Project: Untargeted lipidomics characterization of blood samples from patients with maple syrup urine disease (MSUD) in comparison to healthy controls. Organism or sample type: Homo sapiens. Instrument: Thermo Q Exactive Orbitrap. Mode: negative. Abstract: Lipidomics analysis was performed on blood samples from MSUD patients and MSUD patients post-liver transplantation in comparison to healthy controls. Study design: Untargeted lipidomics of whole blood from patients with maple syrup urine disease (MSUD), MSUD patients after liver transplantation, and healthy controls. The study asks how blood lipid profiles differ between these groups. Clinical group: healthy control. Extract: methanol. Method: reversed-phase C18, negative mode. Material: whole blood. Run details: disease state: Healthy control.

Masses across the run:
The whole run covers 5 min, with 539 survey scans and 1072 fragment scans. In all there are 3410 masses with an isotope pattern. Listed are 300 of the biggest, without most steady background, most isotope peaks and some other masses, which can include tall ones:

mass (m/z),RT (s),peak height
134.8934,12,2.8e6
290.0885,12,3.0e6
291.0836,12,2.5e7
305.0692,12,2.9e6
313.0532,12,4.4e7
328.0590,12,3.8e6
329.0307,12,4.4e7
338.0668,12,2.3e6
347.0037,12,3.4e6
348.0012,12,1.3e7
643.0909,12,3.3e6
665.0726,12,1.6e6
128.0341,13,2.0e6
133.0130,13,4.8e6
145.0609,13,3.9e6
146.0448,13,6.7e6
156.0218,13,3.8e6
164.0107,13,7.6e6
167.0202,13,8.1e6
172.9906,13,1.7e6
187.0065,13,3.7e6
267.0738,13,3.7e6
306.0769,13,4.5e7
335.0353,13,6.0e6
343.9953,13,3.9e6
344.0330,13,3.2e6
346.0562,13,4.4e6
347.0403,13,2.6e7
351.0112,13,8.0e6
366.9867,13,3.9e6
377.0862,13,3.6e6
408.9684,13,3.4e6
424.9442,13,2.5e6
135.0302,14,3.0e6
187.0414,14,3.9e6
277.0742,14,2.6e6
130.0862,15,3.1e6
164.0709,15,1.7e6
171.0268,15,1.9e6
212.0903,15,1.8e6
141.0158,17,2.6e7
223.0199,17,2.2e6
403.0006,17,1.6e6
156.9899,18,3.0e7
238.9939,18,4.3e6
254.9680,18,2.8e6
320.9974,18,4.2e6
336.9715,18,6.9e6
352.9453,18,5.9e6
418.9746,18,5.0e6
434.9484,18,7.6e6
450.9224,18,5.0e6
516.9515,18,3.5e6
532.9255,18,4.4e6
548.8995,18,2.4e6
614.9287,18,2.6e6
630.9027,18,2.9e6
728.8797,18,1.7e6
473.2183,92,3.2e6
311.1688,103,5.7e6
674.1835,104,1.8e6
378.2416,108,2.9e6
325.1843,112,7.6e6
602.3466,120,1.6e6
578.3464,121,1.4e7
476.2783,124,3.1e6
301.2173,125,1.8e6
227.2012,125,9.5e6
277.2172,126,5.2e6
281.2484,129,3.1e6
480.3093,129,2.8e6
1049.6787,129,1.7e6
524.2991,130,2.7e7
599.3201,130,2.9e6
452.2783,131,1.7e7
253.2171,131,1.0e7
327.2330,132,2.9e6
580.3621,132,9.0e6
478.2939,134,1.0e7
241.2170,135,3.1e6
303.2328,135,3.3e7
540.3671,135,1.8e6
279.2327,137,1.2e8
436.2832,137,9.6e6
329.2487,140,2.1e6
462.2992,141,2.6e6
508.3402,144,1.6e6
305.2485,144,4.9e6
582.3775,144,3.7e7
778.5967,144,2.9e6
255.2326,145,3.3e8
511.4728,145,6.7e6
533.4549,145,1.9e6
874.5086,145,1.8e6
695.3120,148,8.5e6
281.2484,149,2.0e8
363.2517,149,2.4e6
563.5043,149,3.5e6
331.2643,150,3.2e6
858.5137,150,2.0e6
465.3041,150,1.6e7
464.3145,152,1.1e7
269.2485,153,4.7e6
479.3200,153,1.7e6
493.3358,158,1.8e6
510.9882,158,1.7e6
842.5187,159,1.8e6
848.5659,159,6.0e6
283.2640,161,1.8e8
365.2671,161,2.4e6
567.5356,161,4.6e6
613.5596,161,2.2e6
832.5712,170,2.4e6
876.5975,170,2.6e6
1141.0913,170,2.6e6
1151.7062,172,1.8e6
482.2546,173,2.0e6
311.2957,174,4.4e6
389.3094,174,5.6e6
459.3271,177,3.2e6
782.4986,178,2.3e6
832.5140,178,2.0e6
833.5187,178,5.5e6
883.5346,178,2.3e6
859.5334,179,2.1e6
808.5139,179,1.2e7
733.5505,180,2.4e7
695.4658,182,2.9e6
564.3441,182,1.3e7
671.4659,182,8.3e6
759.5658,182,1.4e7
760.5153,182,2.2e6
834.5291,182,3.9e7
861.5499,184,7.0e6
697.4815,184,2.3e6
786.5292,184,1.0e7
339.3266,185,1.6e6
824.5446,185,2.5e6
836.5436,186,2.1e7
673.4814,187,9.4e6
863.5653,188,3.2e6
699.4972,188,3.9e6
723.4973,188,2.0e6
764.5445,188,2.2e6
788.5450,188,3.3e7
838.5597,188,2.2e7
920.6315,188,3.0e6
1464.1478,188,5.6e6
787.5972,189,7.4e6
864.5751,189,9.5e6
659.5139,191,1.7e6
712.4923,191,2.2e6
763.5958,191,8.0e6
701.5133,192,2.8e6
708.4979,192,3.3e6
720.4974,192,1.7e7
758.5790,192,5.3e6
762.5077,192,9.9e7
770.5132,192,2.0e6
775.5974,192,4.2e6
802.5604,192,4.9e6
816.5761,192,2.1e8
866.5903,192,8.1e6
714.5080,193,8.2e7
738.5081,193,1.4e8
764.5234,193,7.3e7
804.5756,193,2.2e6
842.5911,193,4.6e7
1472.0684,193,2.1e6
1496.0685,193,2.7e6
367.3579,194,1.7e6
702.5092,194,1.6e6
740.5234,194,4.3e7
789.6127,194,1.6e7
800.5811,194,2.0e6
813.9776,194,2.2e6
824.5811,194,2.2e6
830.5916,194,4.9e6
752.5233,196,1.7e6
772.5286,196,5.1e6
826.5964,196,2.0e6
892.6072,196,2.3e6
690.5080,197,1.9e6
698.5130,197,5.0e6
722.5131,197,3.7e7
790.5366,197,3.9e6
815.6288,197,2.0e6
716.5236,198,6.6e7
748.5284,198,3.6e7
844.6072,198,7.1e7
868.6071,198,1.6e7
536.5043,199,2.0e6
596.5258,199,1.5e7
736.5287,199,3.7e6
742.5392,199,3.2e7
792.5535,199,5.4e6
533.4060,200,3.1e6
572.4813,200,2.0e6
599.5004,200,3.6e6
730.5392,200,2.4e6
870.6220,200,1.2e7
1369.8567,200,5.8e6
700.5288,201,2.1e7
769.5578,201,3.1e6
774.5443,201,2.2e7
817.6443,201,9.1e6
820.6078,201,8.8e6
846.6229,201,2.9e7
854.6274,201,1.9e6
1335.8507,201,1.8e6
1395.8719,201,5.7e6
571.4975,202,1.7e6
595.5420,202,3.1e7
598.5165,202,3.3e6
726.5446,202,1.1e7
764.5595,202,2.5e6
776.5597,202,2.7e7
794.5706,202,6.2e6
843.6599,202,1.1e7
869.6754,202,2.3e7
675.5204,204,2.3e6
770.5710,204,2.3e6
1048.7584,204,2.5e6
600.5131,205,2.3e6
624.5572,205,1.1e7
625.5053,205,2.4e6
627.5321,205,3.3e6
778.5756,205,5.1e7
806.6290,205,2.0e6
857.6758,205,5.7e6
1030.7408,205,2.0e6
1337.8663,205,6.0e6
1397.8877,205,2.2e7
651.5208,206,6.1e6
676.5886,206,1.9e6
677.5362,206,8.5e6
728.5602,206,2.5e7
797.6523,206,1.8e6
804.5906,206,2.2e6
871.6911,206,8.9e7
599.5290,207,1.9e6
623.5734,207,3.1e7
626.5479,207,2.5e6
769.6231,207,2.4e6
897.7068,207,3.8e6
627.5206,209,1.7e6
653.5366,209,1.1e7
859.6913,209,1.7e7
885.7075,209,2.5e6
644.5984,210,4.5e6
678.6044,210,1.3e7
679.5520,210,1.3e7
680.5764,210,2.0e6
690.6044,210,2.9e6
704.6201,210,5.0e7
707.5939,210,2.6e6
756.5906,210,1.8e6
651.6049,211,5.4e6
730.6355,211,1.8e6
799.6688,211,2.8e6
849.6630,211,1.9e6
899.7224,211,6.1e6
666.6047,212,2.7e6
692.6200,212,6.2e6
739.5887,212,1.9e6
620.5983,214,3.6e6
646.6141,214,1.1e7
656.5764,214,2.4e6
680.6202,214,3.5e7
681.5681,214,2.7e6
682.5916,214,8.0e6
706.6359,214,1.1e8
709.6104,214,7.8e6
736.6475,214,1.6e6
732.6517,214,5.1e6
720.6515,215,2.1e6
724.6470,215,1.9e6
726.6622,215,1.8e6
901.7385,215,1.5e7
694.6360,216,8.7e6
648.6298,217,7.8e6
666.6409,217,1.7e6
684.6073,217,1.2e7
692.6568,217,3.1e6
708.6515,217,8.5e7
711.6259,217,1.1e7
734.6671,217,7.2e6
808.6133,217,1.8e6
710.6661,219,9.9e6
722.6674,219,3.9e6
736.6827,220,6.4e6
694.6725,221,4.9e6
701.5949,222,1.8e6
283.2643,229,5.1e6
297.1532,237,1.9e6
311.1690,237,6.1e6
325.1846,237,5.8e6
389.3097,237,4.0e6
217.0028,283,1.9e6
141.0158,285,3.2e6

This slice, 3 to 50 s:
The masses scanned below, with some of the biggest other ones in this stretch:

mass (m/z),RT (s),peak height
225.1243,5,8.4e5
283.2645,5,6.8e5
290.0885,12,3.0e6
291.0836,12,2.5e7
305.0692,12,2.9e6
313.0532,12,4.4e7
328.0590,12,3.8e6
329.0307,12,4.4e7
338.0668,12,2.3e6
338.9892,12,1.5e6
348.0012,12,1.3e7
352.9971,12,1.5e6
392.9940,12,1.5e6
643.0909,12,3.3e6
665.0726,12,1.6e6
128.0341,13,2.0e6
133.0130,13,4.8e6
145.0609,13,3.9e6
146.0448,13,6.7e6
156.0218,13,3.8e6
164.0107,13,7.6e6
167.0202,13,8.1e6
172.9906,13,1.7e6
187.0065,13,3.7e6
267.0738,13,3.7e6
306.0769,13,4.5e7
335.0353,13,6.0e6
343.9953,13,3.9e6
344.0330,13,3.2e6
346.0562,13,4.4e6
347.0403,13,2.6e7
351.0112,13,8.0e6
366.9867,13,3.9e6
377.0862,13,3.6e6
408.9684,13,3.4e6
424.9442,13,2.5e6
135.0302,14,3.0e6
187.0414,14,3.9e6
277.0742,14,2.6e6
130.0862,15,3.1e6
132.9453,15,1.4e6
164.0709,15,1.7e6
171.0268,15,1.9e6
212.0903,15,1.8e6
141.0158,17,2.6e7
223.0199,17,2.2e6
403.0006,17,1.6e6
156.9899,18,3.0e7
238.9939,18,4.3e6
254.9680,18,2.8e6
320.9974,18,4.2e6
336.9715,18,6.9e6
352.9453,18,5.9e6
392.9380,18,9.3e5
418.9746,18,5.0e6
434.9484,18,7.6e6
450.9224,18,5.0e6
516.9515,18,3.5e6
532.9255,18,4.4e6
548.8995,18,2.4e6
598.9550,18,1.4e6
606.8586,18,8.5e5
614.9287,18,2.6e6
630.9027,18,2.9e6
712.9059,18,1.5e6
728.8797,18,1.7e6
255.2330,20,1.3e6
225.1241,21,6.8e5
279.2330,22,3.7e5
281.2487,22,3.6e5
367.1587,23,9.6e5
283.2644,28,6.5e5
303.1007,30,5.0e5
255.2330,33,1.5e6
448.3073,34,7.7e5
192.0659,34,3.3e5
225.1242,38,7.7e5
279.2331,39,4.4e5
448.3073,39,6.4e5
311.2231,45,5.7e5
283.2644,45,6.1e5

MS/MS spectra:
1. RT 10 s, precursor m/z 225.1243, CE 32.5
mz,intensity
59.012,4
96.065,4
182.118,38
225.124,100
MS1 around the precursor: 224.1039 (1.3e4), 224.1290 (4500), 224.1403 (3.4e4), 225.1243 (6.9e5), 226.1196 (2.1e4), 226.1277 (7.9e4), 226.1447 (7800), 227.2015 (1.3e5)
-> Likely formula C11H18N2O3 ([M-H]-, ion C11H17N2O3-). (p = 0.84).
Peak assignments:
- 182.118: C10H16NO2-
- 225.124: C11H17N2O3- precursor
Possible structures for C11H18N2O3 [M-H]- (probability):
- pentobarbital, CCCC(C)C1(CC)C(=O)NC(=O)NC1=O 0.32
- not listed 0.68

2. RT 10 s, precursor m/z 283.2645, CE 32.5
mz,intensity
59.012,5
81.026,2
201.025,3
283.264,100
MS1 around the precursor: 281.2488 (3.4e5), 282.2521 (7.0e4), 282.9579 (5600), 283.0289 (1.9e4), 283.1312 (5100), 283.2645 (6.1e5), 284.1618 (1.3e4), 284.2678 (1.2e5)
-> Likely formula C18H36O2 ([M-H]-, ion C18H35O2-).

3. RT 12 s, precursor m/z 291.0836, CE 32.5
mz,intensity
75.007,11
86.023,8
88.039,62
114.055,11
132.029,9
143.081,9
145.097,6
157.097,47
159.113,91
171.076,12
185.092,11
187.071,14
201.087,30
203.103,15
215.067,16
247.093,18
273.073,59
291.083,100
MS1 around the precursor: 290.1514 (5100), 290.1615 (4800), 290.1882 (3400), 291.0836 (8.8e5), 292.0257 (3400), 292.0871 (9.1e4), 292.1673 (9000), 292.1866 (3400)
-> C10H16N2O8, seen as [M-H]-; assigned to EDTA, O=C(O)CN(CCN(CC(=O)O)CC(=O)O)CC(=O)O. (p = 0.92). Class: Carboxylic acids and derivatives.
Peak assignments:
- 132.029: C4H6NO4- from *N(CC(=O)O)CC(=O)O
- 143.081: C6H11N2O2-
- 145.097: C6H13N2O2-
- 157.097: C7H13N2O2-
- 159.113: C7H15N2O2-
- 171.076: C7H11N2O3-
- 185.092: C8H13N2O3-
- 187.071: C7H11N2O4-
- 201.087: C8H13N2O4-
- 203.103: C8H15N2O4-
- 215.067: C8H11N2O5-
- 247.093: C9H15N2O6-
- 273.073: C10H13N2O7-
- 291.083: C10H15N2O8- precursor
Possible structures for C10H16N2O8 [M-H]- (probability):
- EDTA, O=C(O)CN(CCN(CC(=O)O)CC(=O)O)CC(=O)O 0.92
- not listed 0.08

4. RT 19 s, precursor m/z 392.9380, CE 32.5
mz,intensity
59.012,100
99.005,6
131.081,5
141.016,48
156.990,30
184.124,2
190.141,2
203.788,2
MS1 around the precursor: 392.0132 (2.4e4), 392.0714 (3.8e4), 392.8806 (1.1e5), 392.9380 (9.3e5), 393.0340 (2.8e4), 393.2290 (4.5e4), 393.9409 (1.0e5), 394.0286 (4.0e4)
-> Probably not a sample metabolite as such: salt cluster ion, C6H13O11PNaK2-. (p = 0.94)

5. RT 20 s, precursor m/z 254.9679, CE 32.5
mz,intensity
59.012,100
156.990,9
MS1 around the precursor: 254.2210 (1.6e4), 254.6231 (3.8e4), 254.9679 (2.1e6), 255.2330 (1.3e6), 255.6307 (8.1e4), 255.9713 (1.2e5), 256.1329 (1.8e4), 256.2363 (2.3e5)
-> Probably not a sample metabolite as such: salt cluster ion, C6H9O6K2-. (p = 0.97)

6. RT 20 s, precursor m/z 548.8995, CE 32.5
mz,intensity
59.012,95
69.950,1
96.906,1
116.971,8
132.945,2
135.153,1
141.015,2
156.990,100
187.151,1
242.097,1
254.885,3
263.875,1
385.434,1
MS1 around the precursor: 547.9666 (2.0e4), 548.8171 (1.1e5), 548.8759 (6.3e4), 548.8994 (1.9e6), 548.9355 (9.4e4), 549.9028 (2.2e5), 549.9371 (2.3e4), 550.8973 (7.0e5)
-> Probably not a sample metabolite as such: salt cluster ion, C6H12O18P2Na5-. (p = 0.90)

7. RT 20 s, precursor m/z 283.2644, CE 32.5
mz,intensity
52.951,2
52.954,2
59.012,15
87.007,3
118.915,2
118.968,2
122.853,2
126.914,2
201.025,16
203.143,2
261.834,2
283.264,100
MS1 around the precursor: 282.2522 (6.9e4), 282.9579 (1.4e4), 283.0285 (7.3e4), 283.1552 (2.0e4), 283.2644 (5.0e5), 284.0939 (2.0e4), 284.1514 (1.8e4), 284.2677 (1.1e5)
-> Likely formula C18H36O2 ([M-H]-, ion C18H35O2-).

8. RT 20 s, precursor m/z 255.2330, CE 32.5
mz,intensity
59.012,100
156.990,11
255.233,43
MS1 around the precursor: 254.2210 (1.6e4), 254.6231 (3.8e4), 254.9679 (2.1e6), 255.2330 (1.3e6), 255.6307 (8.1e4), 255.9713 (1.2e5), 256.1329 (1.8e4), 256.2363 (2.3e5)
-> The ion is C16H31O2-. A better scan would help confirm this. Much of the strong signal is not assigned to this ion. The spectrum may be mixed.

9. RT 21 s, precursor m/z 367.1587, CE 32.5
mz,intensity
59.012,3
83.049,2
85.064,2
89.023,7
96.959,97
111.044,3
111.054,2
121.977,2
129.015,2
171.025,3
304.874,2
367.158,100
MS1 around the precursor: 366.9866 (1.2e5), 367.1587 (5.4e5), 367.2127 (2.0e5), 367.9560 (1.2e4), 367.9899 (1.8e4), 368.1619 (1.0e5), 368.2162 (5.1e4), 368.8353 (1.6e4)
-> The ion is C19H27O5S-.

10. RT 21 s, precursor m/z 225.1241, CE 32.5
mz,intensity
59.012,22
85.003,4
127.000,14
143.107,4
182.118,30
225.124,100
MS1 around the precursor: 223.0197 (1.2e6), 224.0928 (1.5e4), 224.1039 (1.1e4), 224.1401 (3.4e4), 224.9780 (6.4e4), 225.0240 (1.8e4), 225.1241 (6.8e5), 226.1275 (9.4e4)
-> Likely formula C11H18N2O3 ([M-H]-, ion C11H17N2O3-).

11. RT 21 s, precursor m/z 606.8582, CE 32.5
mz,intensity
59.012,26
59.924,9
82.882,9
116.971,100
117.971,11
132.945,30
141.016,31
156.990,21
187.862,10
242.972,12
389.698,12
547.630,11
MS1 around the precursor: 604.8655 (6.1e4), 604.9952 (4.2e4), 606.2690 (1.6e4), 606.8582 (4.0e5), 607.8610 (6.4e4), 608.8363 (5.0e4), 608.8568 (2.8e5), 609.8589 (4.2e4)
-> Reads as inorganic or metal-containing ion. (p = 0.65)

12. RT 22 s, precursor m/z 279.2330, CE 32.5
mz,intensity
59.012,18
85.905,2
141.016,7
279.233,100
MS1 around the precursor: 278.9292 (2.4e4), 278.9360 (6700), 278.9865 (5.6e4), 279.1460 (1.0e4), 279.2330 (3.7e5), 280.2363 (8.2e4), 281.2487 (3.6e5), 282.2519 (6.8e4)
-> Tentative composition C18H31O2-.

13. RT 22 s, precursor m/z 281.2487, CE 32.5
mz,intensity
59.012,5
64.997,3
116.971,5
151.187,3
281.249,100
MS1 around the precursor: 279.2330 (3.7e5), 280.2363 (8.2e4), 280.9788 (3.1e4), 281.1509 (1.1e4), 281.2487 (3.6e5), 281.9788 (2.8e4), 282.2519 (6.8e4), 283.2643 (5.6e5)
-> The ion is C18H33O2-.

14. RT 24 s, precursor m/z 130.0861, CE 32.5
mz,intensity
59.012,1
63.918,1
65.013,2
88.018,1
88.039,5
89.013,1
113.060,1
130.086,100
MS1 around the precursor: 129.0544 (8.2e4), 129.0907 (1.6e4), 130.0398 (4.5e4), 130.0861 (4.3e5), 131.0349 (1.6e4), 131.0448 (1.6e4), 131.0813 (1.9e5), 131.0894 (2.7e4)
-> Losses from the precursor: NH3 to 113.060, C3H6 to 88.039.

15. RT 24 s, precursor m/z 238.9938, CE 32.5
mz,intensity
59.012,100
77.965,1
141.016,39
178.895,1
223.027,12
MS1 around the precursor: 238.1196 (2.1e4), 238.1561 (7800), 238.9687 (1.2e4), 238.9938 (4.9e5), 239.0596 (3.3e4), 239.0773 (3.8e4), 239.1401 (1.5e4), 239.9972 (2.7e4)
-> Probably not a sample metabolite as such: salt cluster ion, C4H9O8PNa-. (p = 0.97)

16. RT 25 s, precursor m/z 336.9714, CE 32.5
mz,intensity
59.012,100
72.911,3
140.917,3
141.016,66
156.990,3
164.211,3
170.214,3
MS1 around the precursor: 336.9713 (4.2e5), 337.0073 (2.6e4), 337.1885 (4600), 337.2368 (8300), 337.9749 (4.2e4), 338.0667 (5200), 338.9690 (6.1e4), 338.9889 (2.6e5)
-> Probably not a sample metabolite as such: salt cluster ion, C8H12O8NaK2-. (p = 0.82)

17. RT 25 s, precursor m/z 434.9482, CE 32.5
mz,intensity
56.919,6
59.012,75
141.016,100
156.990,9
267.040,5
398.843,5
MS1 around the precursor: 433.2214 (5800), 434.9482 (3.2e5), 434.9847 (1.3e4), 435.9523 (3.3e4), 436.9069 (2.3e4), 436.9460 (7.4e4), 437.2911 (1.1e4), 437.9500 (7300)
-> Probably not a sample metabolite as such: salt cluster ion, C8H15O12PNaK2-. (p = 0.86)

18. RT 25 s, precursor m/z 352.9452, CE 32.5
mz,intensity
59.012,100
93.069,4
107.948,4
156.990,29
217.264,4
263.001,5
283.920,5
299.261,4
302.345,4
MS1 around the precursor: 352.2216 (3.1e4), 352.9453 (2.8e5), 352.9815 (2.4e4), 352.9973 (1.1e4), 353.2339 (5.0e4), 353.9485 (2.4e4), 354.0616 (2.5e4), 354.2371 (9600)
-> Probably not a sample metabolite as such: salt cluster ion, C6H12O10PK2-. A better scan would help confirm this. (p = 0.94)

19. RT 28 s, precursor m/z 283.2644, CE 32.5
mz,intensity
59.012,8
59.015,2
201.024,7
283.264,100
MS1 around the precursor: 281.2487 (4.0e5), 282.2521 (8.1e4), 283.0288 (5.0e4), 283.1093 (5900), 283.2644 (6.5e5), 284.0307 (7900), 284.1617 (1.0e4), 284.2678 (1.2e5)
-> Likely formula C18H36O2 ([M-H]-, ion C18H35O2-).

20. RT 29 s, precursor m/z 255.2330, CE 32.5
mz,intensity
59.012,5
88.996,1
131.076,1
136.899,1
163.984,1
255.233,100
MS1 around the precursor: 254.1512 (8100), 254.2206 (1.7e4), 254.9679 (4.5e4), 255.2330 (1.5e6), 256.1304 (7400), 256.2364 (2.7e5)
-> Tentative composition C16H31O2-.

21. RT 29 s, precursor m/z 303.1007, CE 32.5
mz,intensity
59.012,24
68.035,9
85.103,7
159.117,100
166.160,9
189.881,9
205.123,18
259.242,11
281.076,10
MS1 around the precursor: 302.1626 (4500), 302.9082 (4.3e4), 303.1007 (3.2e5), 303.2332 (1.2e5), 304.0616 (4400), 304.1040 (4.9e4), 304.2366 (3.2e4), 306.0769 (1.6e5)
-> Tentative composition C14H20ClO5-. Another ion of the same compound would help confirm this. (p = 0.67).
Peak assignments:
- 159.117: C12H15-
- 205.123: C13H17O2-

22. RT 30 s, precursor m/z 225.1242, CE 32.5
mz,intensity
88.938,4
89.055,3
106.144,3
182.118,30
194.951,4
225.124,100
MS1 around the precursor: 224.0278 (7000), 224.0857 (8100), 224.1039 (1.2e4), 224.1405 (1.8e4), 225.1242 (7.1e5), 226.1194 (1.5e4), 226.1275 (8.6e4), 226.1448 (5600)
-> Likely formula C11H18N2O3 ([M-H]-, ion C11H17N2O3-). (p = 0.78).
Peak assignments:
- 182.118: C10H16NO2-
- 225.124: C11H17N2O3- precursor
Possible structures for C11H18N2O3 [M-H]- (probability):
- pentobarbital, CCCC(C)C1(CC)C(=O)NC(=O)NC1=O 0.27
- not listed 0.73

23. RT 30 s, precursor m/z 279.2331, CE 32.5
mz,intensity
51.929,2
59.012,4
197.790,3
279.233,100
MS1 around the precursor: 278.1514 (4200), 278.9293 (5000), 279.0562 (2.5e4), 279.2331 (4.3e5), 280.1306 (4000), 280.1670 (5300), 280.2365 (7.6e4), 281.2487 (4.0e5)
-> Tentative composition C18H31O2-.

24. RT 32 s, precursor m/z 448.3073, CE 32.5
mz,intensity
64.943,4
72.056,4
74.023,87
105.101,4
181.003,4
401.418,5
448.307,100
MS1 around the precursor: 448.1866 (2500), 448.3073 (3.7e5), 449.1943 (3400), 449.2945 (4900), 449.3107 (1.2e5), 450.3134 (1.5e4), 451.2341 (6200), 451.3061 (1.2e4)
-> Tentative composition C26H42NO5-.

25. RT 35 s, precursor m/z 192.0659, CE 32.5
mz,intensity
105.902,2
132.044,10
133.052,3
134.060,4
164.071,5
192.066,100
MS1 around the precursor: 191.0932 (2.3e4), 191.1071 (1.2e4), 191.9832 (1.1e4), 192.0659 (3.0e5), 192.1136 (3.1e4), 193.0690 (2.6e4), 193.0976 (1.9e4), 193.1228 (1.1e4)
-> Tentative composition C10H10NO3-. (p = 0.59).
Peak assignments:
- 132.044: C8H6NO-
- 133.052: C8H7NO-•
- 164.071: C9H10NO2-
- 192.066: C10H10NO3- precursor

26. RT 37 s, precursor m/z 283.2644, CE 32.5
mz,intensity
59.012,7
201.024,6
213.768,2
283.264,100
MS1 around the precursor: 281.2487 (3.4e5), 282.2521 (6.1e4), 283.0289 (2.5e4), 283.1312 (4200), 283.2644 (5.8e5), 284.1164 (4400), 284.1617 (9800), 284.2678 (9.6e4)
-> Likely formula C18H36O2 ([M-H]-, ion C18H35O2-).

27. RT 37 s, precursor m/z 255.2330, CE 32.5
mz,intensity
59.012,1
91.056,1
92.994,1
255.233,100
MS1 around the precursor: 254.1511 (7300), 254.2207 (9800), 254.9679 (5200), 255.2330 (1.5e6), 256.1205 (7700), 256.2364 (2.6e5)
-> Tentative composition C16H31O2-. A better scan would help confirm this.

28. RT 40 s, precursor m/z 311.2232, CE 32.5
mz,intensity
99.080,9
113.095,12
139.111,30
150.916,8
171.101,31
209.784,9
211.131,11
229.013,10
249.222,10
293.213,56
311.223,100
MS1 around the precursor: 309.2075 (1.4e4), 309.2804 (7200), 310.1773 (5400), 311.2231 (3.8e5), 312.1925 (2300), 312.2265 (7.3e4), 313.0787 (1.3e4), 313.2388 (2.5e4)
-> The ion is C18H31O4-. A better scan would help confirm this.

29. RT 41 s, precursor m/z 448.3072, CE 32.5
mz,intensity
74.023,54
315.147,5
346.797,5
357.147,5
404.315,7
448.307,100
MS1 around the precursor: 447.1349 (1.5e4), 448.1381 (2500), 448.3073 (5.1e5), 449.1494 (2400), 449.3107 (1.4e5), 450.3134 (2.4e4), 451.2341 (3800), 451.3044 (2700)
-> The ion is C26H42NO5-.

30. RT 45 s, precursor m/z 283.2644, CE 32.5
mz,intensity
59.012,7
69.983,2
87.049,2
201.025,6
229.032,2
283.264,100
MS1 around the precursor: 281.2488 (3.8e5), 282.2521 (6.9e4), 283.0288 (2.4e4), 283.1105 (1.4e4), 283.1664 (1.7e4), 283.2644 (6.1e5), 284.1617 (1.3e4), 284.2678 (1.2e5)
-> Likely formula C18H36O2 ([M-H]-, ion C18H35O2-).

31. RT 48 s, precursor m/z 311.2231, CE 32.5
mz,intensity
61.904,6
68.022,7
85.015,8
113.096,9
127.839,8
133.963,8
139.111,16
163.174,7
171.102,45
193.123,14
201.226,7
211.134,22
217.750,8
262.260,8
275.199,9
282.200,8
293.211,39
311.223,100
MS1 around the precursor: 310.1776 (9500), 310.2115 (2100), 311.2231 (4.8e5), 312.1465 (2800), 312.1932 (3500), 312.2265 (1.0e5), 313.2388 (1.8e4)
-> Likely formula C18H32O4 ([M-H]-, ion C18H31O4-). (p = 0.95).
Peak assignments:
- 113.096: C7H13O-
- 171.102: C9H15O3-
- 193.123: C12H17O2-
- 211.134: C12H19O3-
- 293.211: C18H29O3-
- 311.223: C18H31O4- precursor

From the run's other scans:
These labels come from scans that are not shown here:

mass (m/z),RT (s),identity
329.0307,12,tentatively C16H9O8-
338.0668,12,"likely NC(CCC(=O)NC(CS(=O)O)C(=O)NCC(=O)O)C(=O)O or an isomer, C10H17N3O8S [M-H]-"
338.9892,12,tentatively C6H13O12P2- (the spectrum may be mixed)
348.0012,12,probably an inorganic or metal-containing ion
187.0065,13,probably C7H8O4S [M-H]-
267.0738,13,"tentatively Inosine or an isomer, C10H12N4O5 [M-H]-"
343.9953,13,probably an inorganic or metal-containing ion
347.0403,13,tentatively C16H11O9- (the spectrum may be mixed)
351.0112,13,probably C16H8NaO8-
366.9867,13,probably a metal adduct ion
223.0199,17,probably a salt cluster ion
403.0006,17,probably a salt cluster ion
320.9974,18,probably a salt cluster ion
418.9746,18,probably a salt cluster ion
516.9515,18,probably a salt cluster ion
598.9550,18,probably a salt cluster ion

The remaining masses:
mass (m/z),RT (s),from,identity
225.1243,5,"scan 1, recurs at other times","probably C11H18N2O3 [M-H]- (perhaps background, or a peak's tail)"
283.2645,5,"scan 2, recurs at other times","probably C18H36O2 [M-H]- (perhaps background, or a peak's tail)"
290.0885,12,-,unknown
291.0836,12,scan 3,"EDTA, C10H16N2O8 [M-H]-, usually a lab contaminant"
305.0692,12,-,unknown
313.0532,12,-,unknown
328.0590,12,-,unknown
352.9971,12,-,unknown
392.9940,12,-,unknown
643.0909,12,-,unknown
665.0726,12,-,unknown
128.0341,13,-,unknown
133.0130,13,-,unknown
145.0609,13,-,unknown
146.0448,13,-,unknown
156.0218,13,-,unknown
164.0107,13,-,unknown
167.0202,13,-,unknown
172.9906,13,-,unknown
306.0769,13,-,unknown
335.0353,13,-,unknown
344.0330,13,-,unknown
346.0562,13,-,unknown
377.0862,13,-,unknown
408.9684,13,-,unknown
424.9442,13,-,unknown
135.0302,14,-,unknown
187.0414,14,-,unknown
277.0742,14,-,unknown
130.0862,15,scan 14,unknown
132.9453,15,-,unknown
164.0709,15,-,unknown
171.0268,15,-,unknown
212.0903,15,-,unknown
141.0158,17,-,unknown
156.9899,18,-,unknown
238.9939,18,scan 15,probably a salt cluster ion
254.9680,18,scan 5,probably a salt cluster ion
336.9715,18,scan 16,probably a salt cluster ion
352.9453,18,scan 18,probably a salt cluster ion
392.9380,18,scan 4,probably a salt cluster ion
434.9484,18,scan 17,probably a salt cluster ion
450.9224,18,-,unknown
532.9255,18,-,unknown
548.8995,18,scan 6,probably a salt cluster ion
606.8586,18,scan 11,probably an inorganic or metal-containing ion
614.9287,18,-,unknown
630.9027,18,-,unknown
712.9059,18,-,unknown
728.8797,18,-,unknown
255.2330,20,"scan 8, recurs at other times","probably C16H31O2- (the spectrum may be mixed) (perhaps background, or a peak's tail)"
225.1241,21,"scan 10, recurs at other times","probably C11H18N2O3 [M-H]- (perhaps background, or a peak's tail)"
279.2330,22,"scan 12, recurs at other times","tentatively C18H31O2- (perhaps background, or a peak's tail)"
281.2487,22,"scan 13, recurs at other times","probably C18H33O2- (perhaps background, or a peak's tail)"
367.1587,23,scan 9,probably C19H27O5S-
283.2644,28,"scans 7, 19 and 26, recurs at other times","probably C18H36O2 [M-H]- (perhaps background, or a peak's tail)"
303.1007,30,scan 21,tentatively C14H20ClO5-
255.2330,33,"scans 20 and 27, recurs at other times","tentatively C16H31O2- (perhaps background, or a peak's tail)"
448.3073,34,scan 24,tentatively C26H42NO5-
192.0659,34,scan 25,tentatively C10H10NO3-
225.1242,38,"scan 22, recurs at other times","probably C11H18N2O3 [M-H]- (perhaps background, or a peak's tail)"
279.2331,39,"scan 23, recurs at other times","tentatively C18H31O2- (perhaps background, or a peak's tail)"
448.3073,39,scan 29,probably C26H42NO5-
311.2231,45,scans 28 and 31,probably C18H32O4 [M-H]-
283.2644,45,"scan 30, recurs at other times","probably C18H36O2 [M-H]- (perhaps background, or a peak's tail)"